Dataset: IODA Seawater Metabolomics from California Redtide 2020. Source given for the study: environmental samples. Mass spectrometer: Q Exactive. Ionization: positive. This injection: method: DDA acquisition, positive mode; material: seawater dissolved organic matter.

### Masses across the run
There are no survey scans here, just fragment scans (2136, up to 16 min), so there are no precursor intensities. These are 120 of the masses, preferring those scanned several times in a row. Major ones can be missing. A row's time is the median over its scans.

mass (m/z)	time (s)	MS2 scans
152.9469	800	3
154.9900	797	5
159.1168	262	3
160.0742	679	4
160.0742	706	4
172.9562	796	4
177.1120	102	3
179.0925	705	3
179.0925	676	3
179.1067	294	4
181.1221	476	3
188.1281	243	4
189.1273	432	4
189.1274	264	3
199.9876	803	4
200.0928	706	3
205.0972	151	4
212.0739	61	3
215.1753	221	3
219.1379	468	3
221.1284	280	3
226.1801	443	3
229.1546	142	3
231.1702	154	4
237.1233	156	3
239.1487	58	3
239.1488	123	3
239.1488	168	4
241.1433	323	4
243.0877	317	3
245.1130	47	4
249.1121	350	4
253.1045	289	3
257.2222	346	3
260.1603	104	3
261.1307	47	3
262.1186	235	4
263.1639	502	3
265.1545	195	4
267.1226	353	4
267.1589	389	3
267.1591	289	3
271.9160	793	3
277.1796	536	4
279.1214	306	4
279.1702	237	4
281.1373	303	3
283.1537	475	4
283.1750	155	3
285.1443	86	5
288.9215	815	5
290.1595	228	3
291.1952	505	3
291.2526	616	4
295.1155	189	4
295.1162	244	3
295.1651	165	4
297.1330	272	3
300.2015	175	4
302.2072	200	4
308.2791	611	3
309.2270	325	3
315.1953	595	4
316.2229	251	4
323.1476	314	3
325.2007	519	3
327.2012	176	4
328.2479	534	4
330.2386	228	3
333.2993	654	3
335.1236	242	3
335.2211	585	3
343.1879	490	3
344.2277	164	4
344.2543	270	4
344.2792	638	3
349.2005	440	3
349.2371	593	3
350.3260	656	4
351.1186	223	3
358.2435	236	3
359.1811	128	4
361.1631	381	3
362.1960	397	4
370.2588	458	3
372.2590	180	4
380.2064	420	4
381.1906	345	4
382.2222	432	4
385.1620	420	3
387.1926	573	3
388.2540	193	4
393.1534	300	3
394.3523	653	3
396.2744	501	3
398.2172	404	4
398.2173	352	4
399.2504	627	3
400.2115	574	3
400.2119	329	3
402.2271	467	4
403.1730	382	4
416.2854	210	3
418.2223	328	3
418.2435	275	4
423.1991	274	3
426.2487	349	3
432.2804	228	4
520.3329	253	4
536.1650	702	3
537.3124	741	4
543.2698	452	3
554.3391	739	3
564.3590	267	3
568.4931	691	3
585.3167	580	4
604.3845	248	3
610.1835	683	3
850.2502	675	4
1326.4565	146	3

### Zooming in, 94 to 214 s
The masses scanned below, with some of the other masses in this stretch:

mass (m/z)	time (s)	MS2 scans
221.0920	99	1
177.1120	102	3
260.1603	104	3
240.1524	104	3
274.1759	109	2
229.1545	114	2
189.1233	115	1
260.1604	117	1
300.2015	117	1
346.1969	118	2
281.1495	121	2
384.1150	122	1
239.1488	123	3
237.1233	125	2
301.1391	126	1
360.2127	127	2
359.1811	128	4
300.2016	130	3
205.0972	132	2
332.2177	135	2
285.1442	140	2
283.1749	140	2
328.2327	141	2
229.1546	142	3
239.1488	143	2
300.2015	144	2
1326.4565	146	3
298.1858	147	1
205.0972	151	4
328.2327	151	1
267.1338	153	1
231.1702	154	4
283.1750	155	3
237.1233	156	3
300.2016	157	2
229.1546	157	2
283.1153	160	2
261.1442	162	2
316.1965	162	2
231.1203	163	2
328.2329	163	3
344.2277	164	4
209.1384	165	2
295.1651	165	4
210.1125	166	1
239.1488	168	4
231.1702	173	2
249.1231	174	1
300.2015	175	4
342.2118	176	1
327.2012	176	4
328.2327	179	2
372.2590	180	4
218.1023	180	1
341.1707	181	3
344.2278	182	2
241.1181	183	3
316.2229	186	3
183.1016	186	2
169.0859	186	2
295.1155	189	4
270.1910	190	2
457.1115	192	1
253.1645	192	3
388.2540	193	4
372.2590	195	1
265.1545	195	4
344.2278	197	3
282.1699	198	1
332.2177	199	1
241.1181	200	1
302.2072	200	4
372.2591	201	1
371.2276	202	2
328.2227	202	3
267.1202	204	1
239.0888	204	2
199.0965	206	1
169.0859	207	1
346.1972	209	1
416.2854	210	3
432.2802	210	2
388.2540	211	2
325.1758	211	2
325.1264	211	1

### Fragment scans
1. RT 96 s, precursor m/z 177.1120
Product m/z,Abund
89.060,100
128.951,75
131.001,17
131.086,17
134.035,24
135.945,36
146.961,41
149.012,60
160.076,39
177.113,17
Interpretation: Ion formula C8H17O4+; adduct and structure open. Much of the strong signal is not assigned to this ion.

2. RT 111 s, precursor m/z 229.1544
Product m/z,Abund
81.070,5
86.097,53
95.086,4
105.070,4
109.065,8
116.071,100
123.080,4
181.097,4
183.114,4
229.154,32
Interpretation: C11H21N2O3+; most likely C11H20N2O3 as [M+H]+. No structure assigned. (p = 0.97). Class: Carboxylic acids and derivatives.
Peak formulas, by exact mass: 81.070: C6H9+ | 86.097: C5H12N+ | 109.065: C7H9O+ | 116.071: C5H10NO2+ | 183.114: C9H15N2O2+ | 229.154: C11H21N2O3+ precursor
Structure candidates for C11H20N2O3 [M+H]+, most likely first: Leucylproline, CC(C)CC(N)C(=O)N1CCCC1C(=O)O: 20% | H-Ile-Pro-OH, CCC(C)C(N)C(=O)N1CCCC1C(=O)O: 7% | none of these: 73%

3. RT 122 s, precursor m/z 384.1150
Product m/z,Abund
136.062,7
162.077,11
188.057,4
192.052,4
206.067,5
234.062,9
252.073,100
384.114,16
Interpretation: [M+H]+ of S-N6-succinyladenosine (C14H17N5O8); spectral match. O=C(O)CC(Nc1ncnc2c1ncn2C1OC(CO)C(O)C1O)C(=O)O.
Peak formulas, by exact mass: 136.062: C5H6N5+ protonated adenine | 162.077: C7H8N5+ | 252.073: C9H10N5O4+ from *n1cnc2c(NC(CC(=O)O)C(=O)O)ncnc21 | 384.114: C14H18N5O8+ precursor

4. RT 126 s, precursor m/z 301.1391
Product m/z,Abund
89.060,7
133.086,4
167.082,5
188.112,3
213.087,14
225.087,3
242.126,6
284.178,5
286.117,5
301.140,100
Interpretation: Tentative composition C13H21N2O6+. (p = 0.65).
Peak formulas, by exact mass: 89.060: C4H9O2+ | 167.082: C8H11N2O2+ | 213.087: C9H13N2O4+ | 225.087: C10H13N2O4+ | 242.126: C11H18N2O4+• | 286.117: C12H18N2O6+• | 301.140: C13H21N2O6+ precursor

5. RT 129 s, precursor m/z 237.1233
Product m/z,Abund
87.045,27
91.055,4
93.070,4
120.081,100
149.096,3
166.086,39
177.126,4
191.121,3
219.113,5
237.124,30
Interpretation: [M+H]+ of C12H16N2O3; a weak lead is Ala-phe, CC(N)C(=O)NC(Cc1ccccc1)C(=O)O or something close to it. (p = 0.52).
Peak formulas, by exact mass: 87.045: C4H7O2+ | 93.070: C7H9+ | 120.081: C8H10N+ | 166.086: C9H12NO2+ | 219.113: C12H15N2O2+ | 237.124: C12H17N2O3+ precursor
Structure candidates for C12H16N2O3 [M+H]+, most likely first: Ala-phe, CC(N)C(=O)NC(Cc1ccccc1)C(=O)O: 14% | none of these: 86%

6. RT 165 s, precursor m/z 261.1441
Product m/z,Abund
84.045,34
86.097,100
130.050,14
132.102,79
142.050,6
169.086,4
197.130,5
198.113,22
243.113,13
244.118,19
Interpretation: C11H21N2O5+; most likely C11H20N2O5 as [M+H]+. No structure assigned. (p = 0.96). Class: Carboxylic acids and derivatives.
Peak formulas, by exact mass: 84.045: C4H6NO+ | 86.097: C5H12N+ | 130.050: C5H8NO3+ | 132.102: C6H14NO2+ | 142.050: C6H8NO3+ | 169.086: C9H13O3+ | 197.130: C10H17N2O2+ | 198.113: C10H16NO3+ | 244.118: C11H18NO5+

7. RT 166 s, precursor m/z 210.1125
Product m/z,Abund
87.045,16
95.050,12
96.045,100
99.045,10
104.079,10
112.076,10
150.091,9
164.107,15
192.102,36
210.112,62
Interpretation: Ion formula C11H16NO3+; adduct and structure open. (p = 1.00).
Peak formulas, by exact mass: 87.045: C4H7O2+ | 95.050: C6H7O+ | 96.045: C5H6NO+ | 99.045: C5H7O2+ | 112.076: C6H10NO+ | 150.091: C9H12NO+ | 164.107: C10H14NO+ | 192.102: C11H14NO2+ | 210.112: C11H16NO3+ precursor

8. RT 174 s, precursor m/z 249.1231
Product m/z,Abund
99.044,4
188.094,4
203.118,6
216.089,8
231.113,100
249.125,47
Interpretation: C13H17N2O3+; most likely C13H16N2O3 as [M+H]+. No structure assigned. (p = 0.70).
Peak formulas, by exact mass: 203.118: C12H15N2O+ | 231.113: C13H15N2O2+ | 249.125: C13H17N2O3+ precursor
Structure candidates for C13H16N2O3 [M+H]+, most likely first: CC1=C(N2CC2)C(=O)C(CCO)=C(N2CC2)C1=O: 7% | Cc1c(CO)c2c(n1C)C(=O)C=C(N(C)C)C2=O: 7% | none of these: 86%

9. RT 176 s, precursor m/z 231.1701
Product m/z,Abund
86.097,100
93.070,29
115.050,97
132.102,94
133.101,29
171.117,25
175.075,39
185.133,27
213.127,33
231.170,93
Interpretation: C11H23N2O3+; most likely C11H22N2O3 as [M+H]+. No structure assigned. (p = 0.97). Class: Carboxylic acids and derivatives.
Peak formulas, by exact mass: 86.097: C5H12N+ | 93.070: C7H9+ | 115.050: C4H7N2O2+ | 132.102: C6H14NO2+ | 231.170: C11H23N2O3+ precursor

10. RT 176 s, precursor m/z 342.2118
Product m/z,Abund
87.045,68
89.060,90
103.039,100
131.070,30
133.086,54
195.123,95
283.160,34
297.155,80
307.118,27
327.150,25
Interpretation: C14H32NO8+; most likely C14H28O8 as [M+NH4]+. No structure assigned. (p = 0.94).
Peak formulas, by exact mass: 87.045: C4H7O2+ | 89.060: C4H9O2+ | 103.039: C4H7O3+ | 131.070: C6H11O3+ | 195.123: C8H19O5+ | 297.155: C12H25O8+

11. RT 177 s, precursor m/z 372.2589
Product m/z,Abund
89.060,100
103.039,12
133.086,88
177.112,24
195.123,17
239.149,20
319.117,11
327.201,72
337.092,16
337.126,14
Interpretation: C16H38NO8+; most likely C16H34O8 as [M+NH4]+. No structure assigned. (p = 0.93).
Peak formulas, by exact mass: 89.060: C4H9O2+ | 103.039: C4H7O3+ | 177.112: C8H17O4+ | 195.123: C8H19O5+ | 239.149: C10H23O6+ | 327.201: C14H31O8+
Structure candidates for C16H34O8 [M+NH4]+, most likely first: CCOCCOCCOCCOCCOCCOCCOCCO: 20% | none of these: 80%

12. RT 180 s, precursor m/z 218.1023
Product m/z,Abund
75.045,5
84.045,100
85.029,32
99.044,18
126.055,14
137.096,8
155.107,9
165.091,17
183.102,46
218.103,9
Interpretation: C9H16NO5+; most likely C9H15NO5 as [M+H]+. No structure assigned. (p = 0.83).
Peak formulas, by exact mass: 75.045: C3H7O2+ | 84.045: C4H6NO+ | 85.029: C4H5O2+ | 99.044: C5H7O2+ | 126.055: C6H8NO2+ | 218.103: C9H16NO5+ precursor

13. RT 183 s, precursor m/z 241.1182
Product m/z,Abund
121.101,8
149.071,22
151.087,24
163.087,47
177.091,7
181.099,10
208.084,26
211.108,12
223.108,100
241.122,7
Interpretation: C11H17N2O4+; most likely C11H16N2O4 as [M+H]+. No structure assigned. (p = 0.99).
Peak formulas, by exact mass: 149.071: C8H9N2O+ | 151.087: C8H11N2O+ | 163.087: C9H11N2O+ | 208.084: C10H12N2O3+• | 211.108: C10H15N2O3+ | 223.108: C11H15N2O3+ | 241.122: C11H17N2O4+ precursor

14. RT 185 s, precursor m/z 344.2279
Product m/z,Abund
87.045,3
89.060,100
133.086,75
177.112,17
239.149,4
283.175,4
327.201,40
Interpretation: [M+NH4]+ of C14H30O8: heptaethylene glycol, OCCOCCOCCOCCOCCOCCOCCO. (p = 0.96). Class: Organooxygen compounds.
Peak formulas, by exact mass: 89.060: C4H9O2+ from *CCOCCO | 177.112: C8H17O4+ from *CCOCCOCCOCCO | 327.201: C14H31O8+
Structure candidates for C14H30O8 [M+NH4]+, most likely first: heptaethylene glycol, OCCOCCOCCOCCOCCOCCOCCO: 96% | none of these: 4%

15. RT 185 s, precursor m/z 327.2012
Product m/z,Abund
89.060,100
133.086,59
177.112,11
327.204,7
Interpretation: Ion formula C14H31O8+; adduct and structure open. (p = 1.00).
Peak formulas, by exact mass: 89.060: C4H9O2+ | 177.112: C8H17O4+ | 327.204: C14H31O8+ precursor

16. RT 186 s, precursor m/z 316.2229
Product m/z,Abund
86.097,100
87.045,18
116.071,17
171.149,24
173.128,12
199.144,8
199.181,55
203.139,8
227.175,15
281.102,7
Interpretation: C15H30N3O4+; most likely C15H29N3O4 as [M+H]+. No structure assigned. (p = 0.96).
Peak formulas, by exact mass: 86.097: C5H12N+ | 87.045: C4H7O2+ | 116.071: C5H10NO2+ | 171.149: C9H19N2O+ | 173.128: C8H17N2O2+ | 199.144: C10H19N2O2+ | 199.181: C11H23N2O+ | 203.139: C9H19N2O3+ | 227.175: C12H23N2O2+
Structure candidates for C15H29N3O4 [M+H]+, most likely first: Leu-Leu-Ala, CC(C)CC(N)C(=O)NC(CC(C)C)C(=O)NC(C)C(=O)O: 13% | Leu-Ile-Ala, CCC(C)C(NC(=O)C(N)CC(C)C)C(=O)NC(C)C(=O)O: 6% | Ile-Leu-Ala, CCC(C)C(N)C(=O)NC(CC(C)C)C(=O)NC(C)C(=O)O: 5% | Ile-Ile-Ala, CCC(C)C(N)C(=O)NC(C(=O)NC(C)C(=O)O)C(C)CC: 4% | none of these: 72%

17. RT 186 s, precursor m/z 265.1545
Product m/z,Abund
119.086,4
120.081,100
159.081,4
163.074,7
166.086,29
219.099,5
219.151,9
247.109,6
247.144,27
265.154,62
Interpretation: Ion formula C14H21N2O3+; adduct and structure open. (p = 1.00).
Peak formulas, by exact mass: 120.081: C8H10N+ | 159.081: C11H11O+ | 166.086: C9H12NO2+ | 247.144: C14H19N2O2+ | 265.154: C14H21N2O3+ precursor

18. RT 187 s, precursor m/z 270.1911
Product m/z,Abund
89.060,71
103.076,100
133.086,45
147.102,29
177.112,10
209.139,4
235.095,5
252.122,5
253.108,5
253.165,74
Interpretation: [M+NH4]+ of C11H24O6: 2,5,8,11,14-Pentaoxahexadecan-16-ol, COCCOCCOCCOCCOCCO. (p = 0.95). Class: Organooxygen compounds.
Peak formulas, by exact mass: 89.060: C4H9O2+ | 103.076: C5H11O2+ from *CCOCCOC | 147.102: C7H15O3+ from *CCOCCOCCOC | 177.112: C8H17O4+ | 253.165: C11H25O6+
Structure candidates for C11H24O6 [M+NH4]+, most likely first: 2,5,8,11,14-Pentaoxahexadecan-16-ol, COCCOCCOCCOCCOCCO: 95% | none of these: 5%

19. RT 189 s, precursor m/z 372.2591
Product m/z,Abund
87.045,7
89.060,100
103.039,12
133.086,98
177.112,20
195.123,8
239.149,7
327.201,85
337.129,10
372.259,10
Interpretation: C16H38NO8+; most likely C16H34O8 as [M+NH4]+. No structure assigned. (p = 0.95). Class: Organooxygen compounds.
Peak formulas, by exact mass: 87.045: C4H7O2+ | 89.060: C4H9O2+ | 103.039: C4H7O3+ | 177.112: C8H17O4+ | 195.123: C8H19O5+ | 239.149: C10H23O6+ | 327.201: C14H31O8+ | 372.259: C16H38NO8+ precursor
Structure candidates for C16H34O8 [M+NH4]+, most likely first: CCOCCOCCOCCOCCOCCOCCOCCO: 20% | none of these: 80%

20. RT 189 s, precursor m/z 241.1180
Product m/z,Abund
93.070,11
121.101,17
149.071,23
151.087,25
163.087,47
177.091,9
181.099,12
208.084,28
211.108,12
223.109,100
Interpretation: C11H17N2O4+; most likely C11H16N2O4 as [M+H]+. No structure assigned. (p = 0.99).
Peak formulas, by exact mass: 93.070: C7H9+ | 149.071: C8H9N2O+ | 151.087: C8H11N2O+ | 163.087: C9H11N2O+ | 208.084: C10H12N2O3+• | 211.108: C10H15N2O3+ | 223.109: C11H15N2O3+

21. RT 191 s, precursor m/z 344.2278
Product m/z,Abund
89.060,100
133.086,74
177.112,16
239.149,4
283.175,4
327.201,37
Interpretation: [M+NH4]+ of C14H30O8: heptaethylene glycol, OCCOCCOCCOCCOCCOCCOCCO. (p = 0.96).
Peak formulas, by exact mass: 89.060: C4H9O2+ from *CCOCCO | 177.112: C8H17O4+ from *CCOCCOCCOCCO | 327.201: C14H31O8+
Structure candidates for C14H30O8 [M+NH4]+, most likely first: heptaethylene glycol, OCCOCCOCCOCCOCCOCCOCCO: 96% | none of these: 4%

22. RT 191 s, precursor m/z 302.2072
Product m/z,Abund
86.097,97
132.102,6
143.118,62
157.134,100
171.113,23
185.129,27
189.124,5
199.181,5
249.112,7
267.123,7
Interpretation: C14H28N3O4+; most likely C14H27N3O4 as [M+H]+. No structure assigned. (p = 0.93).
Peak formulas, by exact mass: 86.097: C5H12N+ | 132.102: C6H14NO2+ | 143.118: C7H15N2O+ | 157.134: C8H17N2O+ | 171.113: C8H15N2O2+ | 185.129: C9H17N2O2+ | 189.124: C8H17N2O3+ | 199.181: C11H23N2O+
Structure candidates for C14H27N3O4 [M+H]+, most likely first: Ala-Leu-Val, CC(C)CC(NC(=O)C(C)N)C(=O)NC(C(=O)O)C(C)C: 17% | Ala-Ile-Val, CCC(C)C(NC(=O)C(C)N)C(=O)NC(C(=O)O)C(C)C: 9% | Ala-Val-Leu, CC(C)CC(NC(=O)C(NC(=O)C(C)N)C(C)C)C(=O)O: 3% | none of these: 71%

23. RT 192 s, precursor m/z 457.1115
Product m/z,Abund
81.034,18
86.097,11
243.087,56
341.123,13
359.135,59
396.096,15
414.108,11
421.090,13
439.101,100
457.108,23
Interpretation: C17H21N4O9P, [M+H]+: flavin mononucleotide or an isomer (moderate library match). Cc1cc2nc3c(=O)[nH]c(=O)nc-3n(CC(O)C(O)C(O)COP(=O)(O)O)c2cc1C. Class: Nucleosides, nucleotides, and analogues / Flavin nucleotides.
Peak formulas, by exact mass: 81.034: C5H5O+ | 359.135: C17H19N4O5+ | 396.096: C16H19N3O7P+ | 414.108: C16H21N3O8P+ | 439.101: C17H20N4O8P+ | 457.108: C17H22N4O9P+ precursor

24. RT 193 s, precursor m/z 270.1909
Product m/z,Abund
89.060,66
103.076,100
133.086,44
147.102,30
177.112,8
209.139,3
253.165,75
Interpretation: [M+NH4]+ of C11H24O6: 2,5,8,11,14-Pentaoxahexadecan-16-ol, COCCOCCOCCOCCOCCO. (p = 0.95).
Peak formulas, by exact mass: 89.060: C4H9O2+ | 103.076: C5H11O2+ from *CCOCCOC | 147.102: C7H15O3+ from *CCOCCOCCOC | 177.112: C8H17O4+ | 253.165: C11H25O6+
Structure candidates for C11H24O6 [M+NH4]+, most likely first: 2,5,8,11,14-Pentaoxahexadecan-16-ol, COCCOCCOCCOCCOCCO: 95% | none of these: 5%

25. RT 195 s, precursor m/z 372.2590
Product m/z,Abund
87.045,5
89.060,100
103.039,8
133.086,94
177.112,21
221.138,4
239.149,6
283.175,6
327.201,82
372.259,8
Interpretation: C16H38NO8+; most likely C16H34O8 as [M+NH4]+. No structure assigned. (p = 0.96). Class: Organooxygen compounds.
Peak formulas, by exact mass: 87.045: C4H7O2+ | 89.060: C4H9O2+ | 103.039: C4H7O3+ | 177.112: C8H17O4+ | 239.149: C10H23O6+ | 283.175: C12H27O7+ | 327.201: C14H31O8+ | 372.259: C16H38NO8+ precursor
Structure candidates for C16H34O8 [M+NH4]+, most likely first: CCOCCOCCOCCOCCOCCOCCOCCO: 20% | none of these: 80%

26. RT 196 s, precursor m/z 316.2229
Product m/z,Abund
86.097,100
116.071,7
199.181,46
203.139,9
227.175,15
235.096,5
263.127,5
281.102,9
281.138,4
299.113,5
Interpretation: C15H30N3O4+; most likely C15H29N3O4 as [M+H]+. No structure assigned. (p = 0.95). Class: Polypeptides.
Peak formulas, by exact mass: 86.097: C5H12N+ | 116.071: C5H10NO2+ | 199.181: C11H23N2O+ | 203.139: C9H19N2O3+ | 227.175: C12H23N2O2+
Structure candidates for C15H29N3O4 [M+H]+, most likely first: Ile-Ile-Ala, CCC(C)C(N)C(=O)NC(C(=O)NC(C)C(=O)O)C(C)CC: 8% | Leu-Leu-Ala, CC(C)CC(N)C(=O)NC(CC(C)C)C(=O)NC(C)C(=O)O: 6% | Ile-Leu-Ala, CCC(C)C(N)C(=O)NC(CC(C)C)C(=O)NC(C)C(=O)O: 6% | Leu-Ile-Ala, CCC(C)C(NC(=O)C(N)CC(C)C)C(=O)NC(C)C(=O)O: 5% | none of these: 75%

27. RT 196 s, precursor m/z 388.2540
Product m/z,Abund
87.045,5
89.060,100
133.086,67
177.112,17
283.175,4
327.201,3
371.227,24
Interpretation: [M+NH4]+ of C16H34O9: Octaethylene glycol, OCCOCCOCCOCCOCCOCCOCCOCCO. (p = 0.91). Class: Organooxygen compounds.
Peak formulas, by exact mass: 87.045: C4H7O2+ | 89.060: C4H9O2+ from *CCOCCO | 177.112: C8H17O4+ from *CCOCCOCCOCCO | 371.227: C16H35O9+
Structure candidates for C16H34O9 [M+NH4]+, most likely first: Octaethylene glycol, OCCOCCOCCOCCOCCOCCOCCOCCO: 91% | none of these: 9%

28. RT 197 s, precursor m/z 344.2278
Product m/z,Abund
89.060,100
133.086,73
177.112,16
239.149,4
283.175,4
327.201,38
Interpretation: [M+NH4]+ of C14H30O8: heptaethylene glycol, OCCOCCOCCOCCOCCOCCOCCO. (p = 0.96). Class: Organooxygen compounds.
Peak formulas, by exact mass: 89.060: C4H9O2+ from *CCOCCO | 177.112: C8H17O4+ from *CCOCCOCCOCCO | 327.201: C14H31O8+
Structure candidates for C14H30O8 [M+NH4]+, most likely first: heptaethylene glycol, OCCOCCOCCOCCOCCOCCOCCO: 96% | none of these: 4%

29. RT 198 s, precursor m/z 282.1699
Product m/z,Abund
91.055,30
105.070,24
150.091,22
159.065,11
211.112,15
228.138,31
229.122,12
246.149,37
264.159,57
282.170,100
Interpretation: Ion formula C15H24NO4+; adduct and structure open. (p = 1.00).
Peak formulas, by exact mass: 91.055: C7H7+ | 105.070: C8H9+ | 150.091: C9H12NO+ | 159.065: C7H11O4+ | 211.112: C15H15O+ | 228.138: C15H18NO+ | 229.122: C15H17O2+ | 246.149: C15H20NO2+ | 264.159: C15H22NO3+ | 282.170: C15H24NO4+ precursor

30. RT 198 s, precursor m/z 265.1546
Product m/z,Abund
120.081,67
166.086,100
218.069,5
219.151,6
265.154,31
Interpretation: Level 3: related to the [M+H]+ ion of Ala-phe, CC(N)C(=O)NC(Cc1ccccc1)C(=O)O, with +C2H4 (+28.0313 Da). (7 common, 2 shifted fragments) That gives C14H20N2O3 ([M+H]+). The scaffold is a hypothesis.
Peak formulas, by exact mass: 120.081: C8H10N+ | 166.086: C9H12NO2+ | 265.154: C14H21N2O3+ precursor

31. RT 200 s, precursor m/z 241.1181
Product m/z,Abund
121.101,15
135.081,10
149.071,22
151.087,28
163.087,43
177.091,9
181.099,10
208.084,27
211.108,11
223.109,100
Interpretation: C11H17N2O4+; most likely C11H16N2O4 as [M+H]+. No structure assigned. (p = 0.98).
Peak formulas, by exact mass: 149.071: C8H9N2O+ | 151.087: C8H11N2O+ | 163.087: C9H11N2O+ | 208.084: C10H12N2O3+• | 211.108: C10H15N2O3+ | 223.109: C11H15N2O3+

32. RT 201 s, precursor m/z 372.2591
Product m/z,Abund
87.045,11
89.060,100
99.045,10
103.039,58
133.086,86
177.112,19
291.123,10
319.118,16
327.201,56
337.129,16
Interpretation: C16H38NO8+; most likely C16H34O8 as [M+NH4]+. No structure assigned. (p = 0.92). Class: Organooxygen compounds.
Peak formulas, by exact mass: 87.045: C4H7O2+ | 89.060: C4H9O2+ | 99.045: C5H7O2+ | 103.039: C4H7O3+ | 177.112: C8H17O4+ | 327.201: C14H31O8+
Structure candidates for C16H34O8 [M+NH4]+, most likely first: CCOCCOCCOCCOCCOCCOCCOCCO: 20% | none of these: 80%

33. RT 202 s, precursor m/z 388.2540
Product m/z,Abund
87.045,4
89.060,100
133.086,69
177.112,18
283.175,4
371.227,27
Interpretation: [M+NH4]+ of C16H34O9: Octaethylene glycol, OCCOCCOCCOCCOCCOCCOCCOCCO. (p = 0.91). Class: Organooxygen compounds.
Peak formulas, by exact mass: 87.045: C4H7O2+ | 89.060: C4H9O2+ from *CCOCCO | 177.112: C8H17O4+ from *CCOCCOCCOCCO | 371.227: C16H35O9+
Structure candidates for C16H34O9 [M+NH4]+, most likely first: Octaethylene glycol, OCCOCCOCCOCCOCCOCCOCCOCCO: 91% | none of these: 9%

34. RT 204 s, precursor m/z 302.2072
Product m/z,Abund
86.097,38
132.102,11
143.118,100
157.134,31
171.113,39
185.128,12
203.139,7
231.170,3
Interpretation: C14H28N3O4+; most likely C14H27N3O4 as [M+H]+. No structure assigned. (p = 1.00).
Peak formulas, by exact mass: 86.097: C5H12N+ | 132.102: C6H14NO2+ | 143.118: C7H15N2O+ | 157.134: C8H17N2O+ | 171.113: C8H15N2O2+ | 185.128: C9H17N2O2+ | 203.139: C9H19N2O3+
Structure candidates for C14H27N3O4 [M+H]+, most likely first: Ala-Val-Leu, CC(C)CC(NC(=O)C(NC(=O)C(C)N)C(C)C)C(=O)O: 9% | Ala-Val-Ile, CCC(C)C(NC(=O)C(NC(=O)C(C)N)C(C)C)C(=O)O: 6% | none of these: 85%

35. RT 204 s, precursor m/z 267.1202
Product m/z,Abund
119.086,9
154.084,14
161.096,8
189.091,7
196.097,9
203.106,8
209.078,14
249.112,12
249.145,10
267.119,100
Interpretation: Ion formula C12H20NaO5+; adduct and structure open. Another ion of the same compound would help confirm this. (p = 0.98).
Peak formulas, by exact mass: 119.086: C9H11+ | 161.096: C11H13O+ | 189.091: C12H13O2+ | 209.078: C9H14NaO4+ | 267.119: C12H20NaO5+ precursor

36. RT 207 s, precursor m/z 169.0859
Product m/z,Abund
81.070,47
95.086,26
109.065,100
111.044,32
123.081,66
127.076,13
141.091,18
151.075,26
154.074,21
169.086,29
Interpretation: Ion formula C9H13O3+; adduct and structure open. (p = 1.00).
Peak formulas, by exact mass: 81.070: C6H9+ | 95.086: C7H11+ | 109.065: C7H9O+ | 111.044: C6H7O2+ | 127.076: C7H11O2+ | 141.091: C8H13O2+ | 151.075: C9H11O2+ | 169.086: C9H13O3+ precursor
Structure candidates for C9H12O3 [M+H]+, most likely first: 3-methyl-2-(3-oxobutyl)-2H-furan-5-one, CC(=O)CCC1OC(=O)C=C1C: 9% | Epoxyoxophorone, CC1(C)CC(=O)C2OC2(C)C1=O: 4% | 2-(3-oxobutyl)cyclopentane-1,3-dione, CC(=O)CCC1C(=O)CCC1=O: 3% | CC(=O)CCC1=C(C)COC1=O (in silico): 3% | none of these: 81%

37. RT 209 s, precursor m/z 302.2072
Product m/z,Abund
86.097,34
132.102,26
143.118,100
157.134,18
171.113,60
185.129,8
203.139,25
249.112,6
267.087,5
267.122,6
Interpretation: C14H28N3O4+; most likely C14H27N3O4 as [M+H]+. No structure assigned. (p = 0.97).
Peak formulas, by exact mass: 86.097: C5H12N+ | 132.102: C6H14NO2+ | 143.118: C7H15N2O+ | 157.134: C8H17N2O+ | 171.113: C8H15N2O2+ | 185.129: C9H17N2O2+ | 203.139: C9H19N2O3+
Structure candidates for C14H27N3O4 [M+H]+, most likely first: Ala-Val-Leu, CC(C)CC(NC(=O)C(NC(=O)C(C)N)C(C)C)C(=O)O: 9% | Ala-Val-Ile, CCC(C)C(NC(=O)C(NC(=O)C(C)N)C(C)C)C(=O)O: 6% | none of these: 85%

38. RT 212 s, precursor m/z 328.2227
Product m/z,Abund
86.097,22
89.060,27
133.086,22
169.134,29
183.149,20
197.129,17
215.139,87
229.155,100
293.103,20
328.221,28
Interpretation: C16H30N3O4+; most likely C16H29N3O4 as [M+H]+. No structure assigned. (p = 0.99).
Peak formulas, by exact mass: 86.097: C5H12N+ | 169.134: C9H17N2O+ | 183.149: C10H19N2O+ | 197.129: C10H17N2O2+ | 215.139: C10H19N2O3+ | 229.155: C11H21N2O3+ | 328.221: C16H30N3O4+ precursor
Structure candidates for C16H29N3O4 [M+H]+, most likely first: Diprotin B, CC(C)CC(NC(=O)C1CCCN1C(=O)C(N)C(C)C)C(=O)O: 15% | Ile-Pro-Val, CCC(C)C(N)C(=O)N1CCCC1C(=O)NC(C(=O)O)C(C)C: 3% | CCC(C)C(NC(=O)C1CCCN1C(=O)C(N)C(C)C)C(=O)O: 3% | none of these: 79%

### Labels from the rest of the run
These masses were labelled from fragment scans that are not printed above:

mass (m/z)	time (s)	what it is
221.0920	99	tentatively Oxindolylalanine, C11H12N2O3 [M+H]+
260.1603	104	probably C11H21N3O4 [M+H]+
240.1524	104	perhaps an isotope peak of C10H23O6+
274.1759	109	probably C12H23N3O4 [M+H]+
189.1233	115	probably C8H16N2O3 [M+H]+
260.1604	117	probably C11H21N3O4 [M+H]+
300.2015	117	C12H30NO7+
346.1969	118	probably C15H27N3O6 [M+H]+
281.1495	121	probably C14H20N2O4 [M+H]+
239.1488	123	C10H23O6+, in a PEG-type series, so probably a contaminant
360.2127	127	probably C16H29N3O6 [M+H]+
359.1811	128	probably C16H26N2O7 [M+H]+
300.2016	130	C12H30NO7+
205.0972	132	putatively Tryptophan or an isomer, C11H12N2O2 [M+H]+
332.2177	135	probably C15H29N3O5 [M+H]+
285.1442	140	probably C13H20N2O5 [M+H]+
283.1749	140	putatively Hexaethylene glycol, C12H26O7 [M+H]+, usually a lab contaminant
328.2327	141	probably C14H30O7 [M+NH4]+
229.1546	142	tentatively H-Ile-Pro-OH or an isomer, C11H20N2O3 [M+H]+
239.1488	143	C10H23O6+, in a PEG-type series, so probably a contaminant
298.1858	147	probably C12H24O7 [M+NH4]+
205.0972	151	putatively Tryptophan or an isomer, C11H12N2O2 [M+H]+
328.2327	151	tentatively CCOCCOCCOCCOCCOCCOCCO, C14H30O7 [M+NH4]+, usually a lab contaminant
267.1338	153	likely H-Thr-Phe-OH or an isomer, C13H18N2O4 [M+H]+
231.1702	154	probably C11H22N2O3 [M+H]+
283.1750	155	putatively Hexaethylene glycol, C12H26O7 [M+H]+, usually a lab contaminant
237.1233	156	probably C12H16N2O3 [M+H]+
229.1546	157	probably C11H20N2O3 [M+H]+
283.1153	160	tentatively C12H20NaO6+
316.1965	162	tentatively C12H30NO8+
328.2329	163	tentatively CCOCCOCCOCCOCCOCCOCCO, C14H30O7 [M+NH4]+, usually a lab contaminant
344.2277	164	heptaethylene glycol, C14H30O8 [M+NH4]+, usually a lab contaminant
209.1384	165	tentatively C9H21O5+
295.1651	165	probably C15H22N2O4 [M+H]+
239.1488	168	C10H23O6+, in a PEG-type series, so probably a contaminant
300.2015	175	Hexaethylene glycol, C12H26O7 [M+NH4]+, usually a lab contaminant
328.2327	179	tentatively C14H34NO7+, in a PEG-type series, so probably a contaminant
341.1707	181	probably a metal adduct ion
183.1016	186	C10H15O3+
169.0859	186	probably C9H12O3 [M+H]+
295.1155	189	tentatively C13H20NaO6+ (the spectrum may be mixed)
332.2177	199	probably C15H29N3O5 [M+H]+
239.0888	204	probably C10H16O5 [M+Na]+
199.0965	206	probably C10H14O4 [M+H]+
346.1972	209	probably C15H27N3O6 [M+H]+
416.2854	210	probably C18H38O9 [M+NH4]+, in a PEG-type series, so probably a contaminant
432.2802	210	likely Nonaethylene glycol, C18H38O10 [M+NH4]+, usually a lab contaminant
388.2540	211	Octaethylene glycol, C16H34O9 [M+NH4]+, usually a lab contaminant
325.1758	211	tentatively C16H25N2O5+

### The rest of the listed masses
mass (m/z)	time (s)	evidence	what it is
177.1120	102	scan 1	probably C8H17O4+ (the spectrum may be mixed)
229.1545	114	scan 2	probably C11H20N2O3 [M+H]+
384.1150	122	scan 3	putatively S-N6-succinyladenosine, C14H17N5O8 [M+H]+
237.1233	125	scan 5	tentatively Ala-phe or an isomer, C12H16N2O3 [M+H]+
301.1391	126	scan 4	tentatively C13H21N2O6+
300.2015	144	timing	probably [M+NH4]+ of the molecule that gives 283.1749 (putatively Hexaethylene glycol), usually a lab contaminant
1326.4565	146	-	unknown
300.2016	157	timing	probably [M+NH4]+ of the molecule that gives 283.1750 (putatively Hexaethylene glycol), usually a lab contaminant
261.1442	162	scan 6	probably C11H20N2O5 [M+H]+
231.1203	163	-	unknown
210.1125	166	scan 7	C11H16NO3+
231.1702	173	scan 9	probably C11H22N2O3 [M+H]+
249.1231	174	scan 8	probably C13H16N2O3 [M+H]+
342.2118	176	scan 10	probably C14H28O8 [M+NH4]+
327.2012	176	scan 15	C14H31O8+, in a PEG-type series, so probably a contaminant
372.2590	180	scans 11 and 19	probably C16H34O8 [M+NH4]+, in a PEG-type series, so probably a contaminant
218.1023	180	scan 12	probably C9H15NO5 [M+H]+
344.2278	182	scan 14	heptaethylene glycol, C14H30O8 [M+NH4]+, usually a lab contaminant
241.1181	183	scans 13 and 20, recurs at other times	probably C11H16N2O4 [M+H]+ (perhaps background, or a peak's tail)
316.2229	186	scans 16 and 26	probably C15H29N3O4 [M+H]+
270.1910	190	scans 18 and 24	2,5,8,11,14-Pentaoxahexadecan-16-ol, C11H24O6 [M+NH4]+, usually a lab contaminant
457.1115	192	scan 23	tentatively flavin mononucleotide or an isomer, C17H21N4O9P [M+H]+
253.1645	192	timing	probably [M+H]+ of the molecule that gives 270.1910 (2,5,8,11,14-Pentaoxahexadecan-16-ol), usually a lab contaminant
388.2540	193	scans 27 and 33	Octaethylene glycol, C16H34O9 [M+NH4]+, usually a lab contaminant
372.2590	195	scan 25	probably C16H34O8 [M+NH4]+, in a PEG-type series, so probably a contaminant
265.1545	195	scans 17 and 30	probably C14H20N2O3 [M+H]+
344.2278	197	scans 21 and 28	heptaethylene glycol, C14H30O8 [M+NH4]+, usually a lab contaminant
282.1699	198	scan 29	C15H24NO4+
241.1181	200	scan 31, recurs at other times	probably C11H16N2O4 [M+H]+ (perhaps background, or a peak's tail)
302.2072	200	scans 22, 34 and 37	probably C14H27N3O4 [M+H]+
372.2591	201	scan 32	probably C16H34O8 [M+NH4]+, in a PEG-type series, so probably a contaminant
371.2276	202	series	probably an ethoxylated polymer, one of a series 44.026 Da apart in neutral mass
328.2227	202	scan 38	probably C16H29N3O4 [M+H]+
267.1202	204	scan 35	probably C12H20NaO5+
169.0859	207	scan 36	C9H13O3+
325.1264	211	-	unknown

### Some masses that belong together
- At 140 s, 2 masses probably come from one molecule, putatively Hexaethylene glycol (C12H26O7), usually a lab contaminant: 283.1749 [M+H]+ and 300.2015 [M+NH4]+.
- At 155 s, 2 masses probably come from one molecule, putatively Hexaethylene glycol (C12H26O7), usually a lab contaminant: 283.1750 [M+H]+ and 300.2016 [M+NH4]+.
- At 190 s, 2 masses probably come from one molecule, 2,5,8,11,14-Pentaoxahexadecan-16-ol (C11H24O6), usually a lab contaminant: 270.1910 [M+NH4]+ and 253.1645 [M+H]+.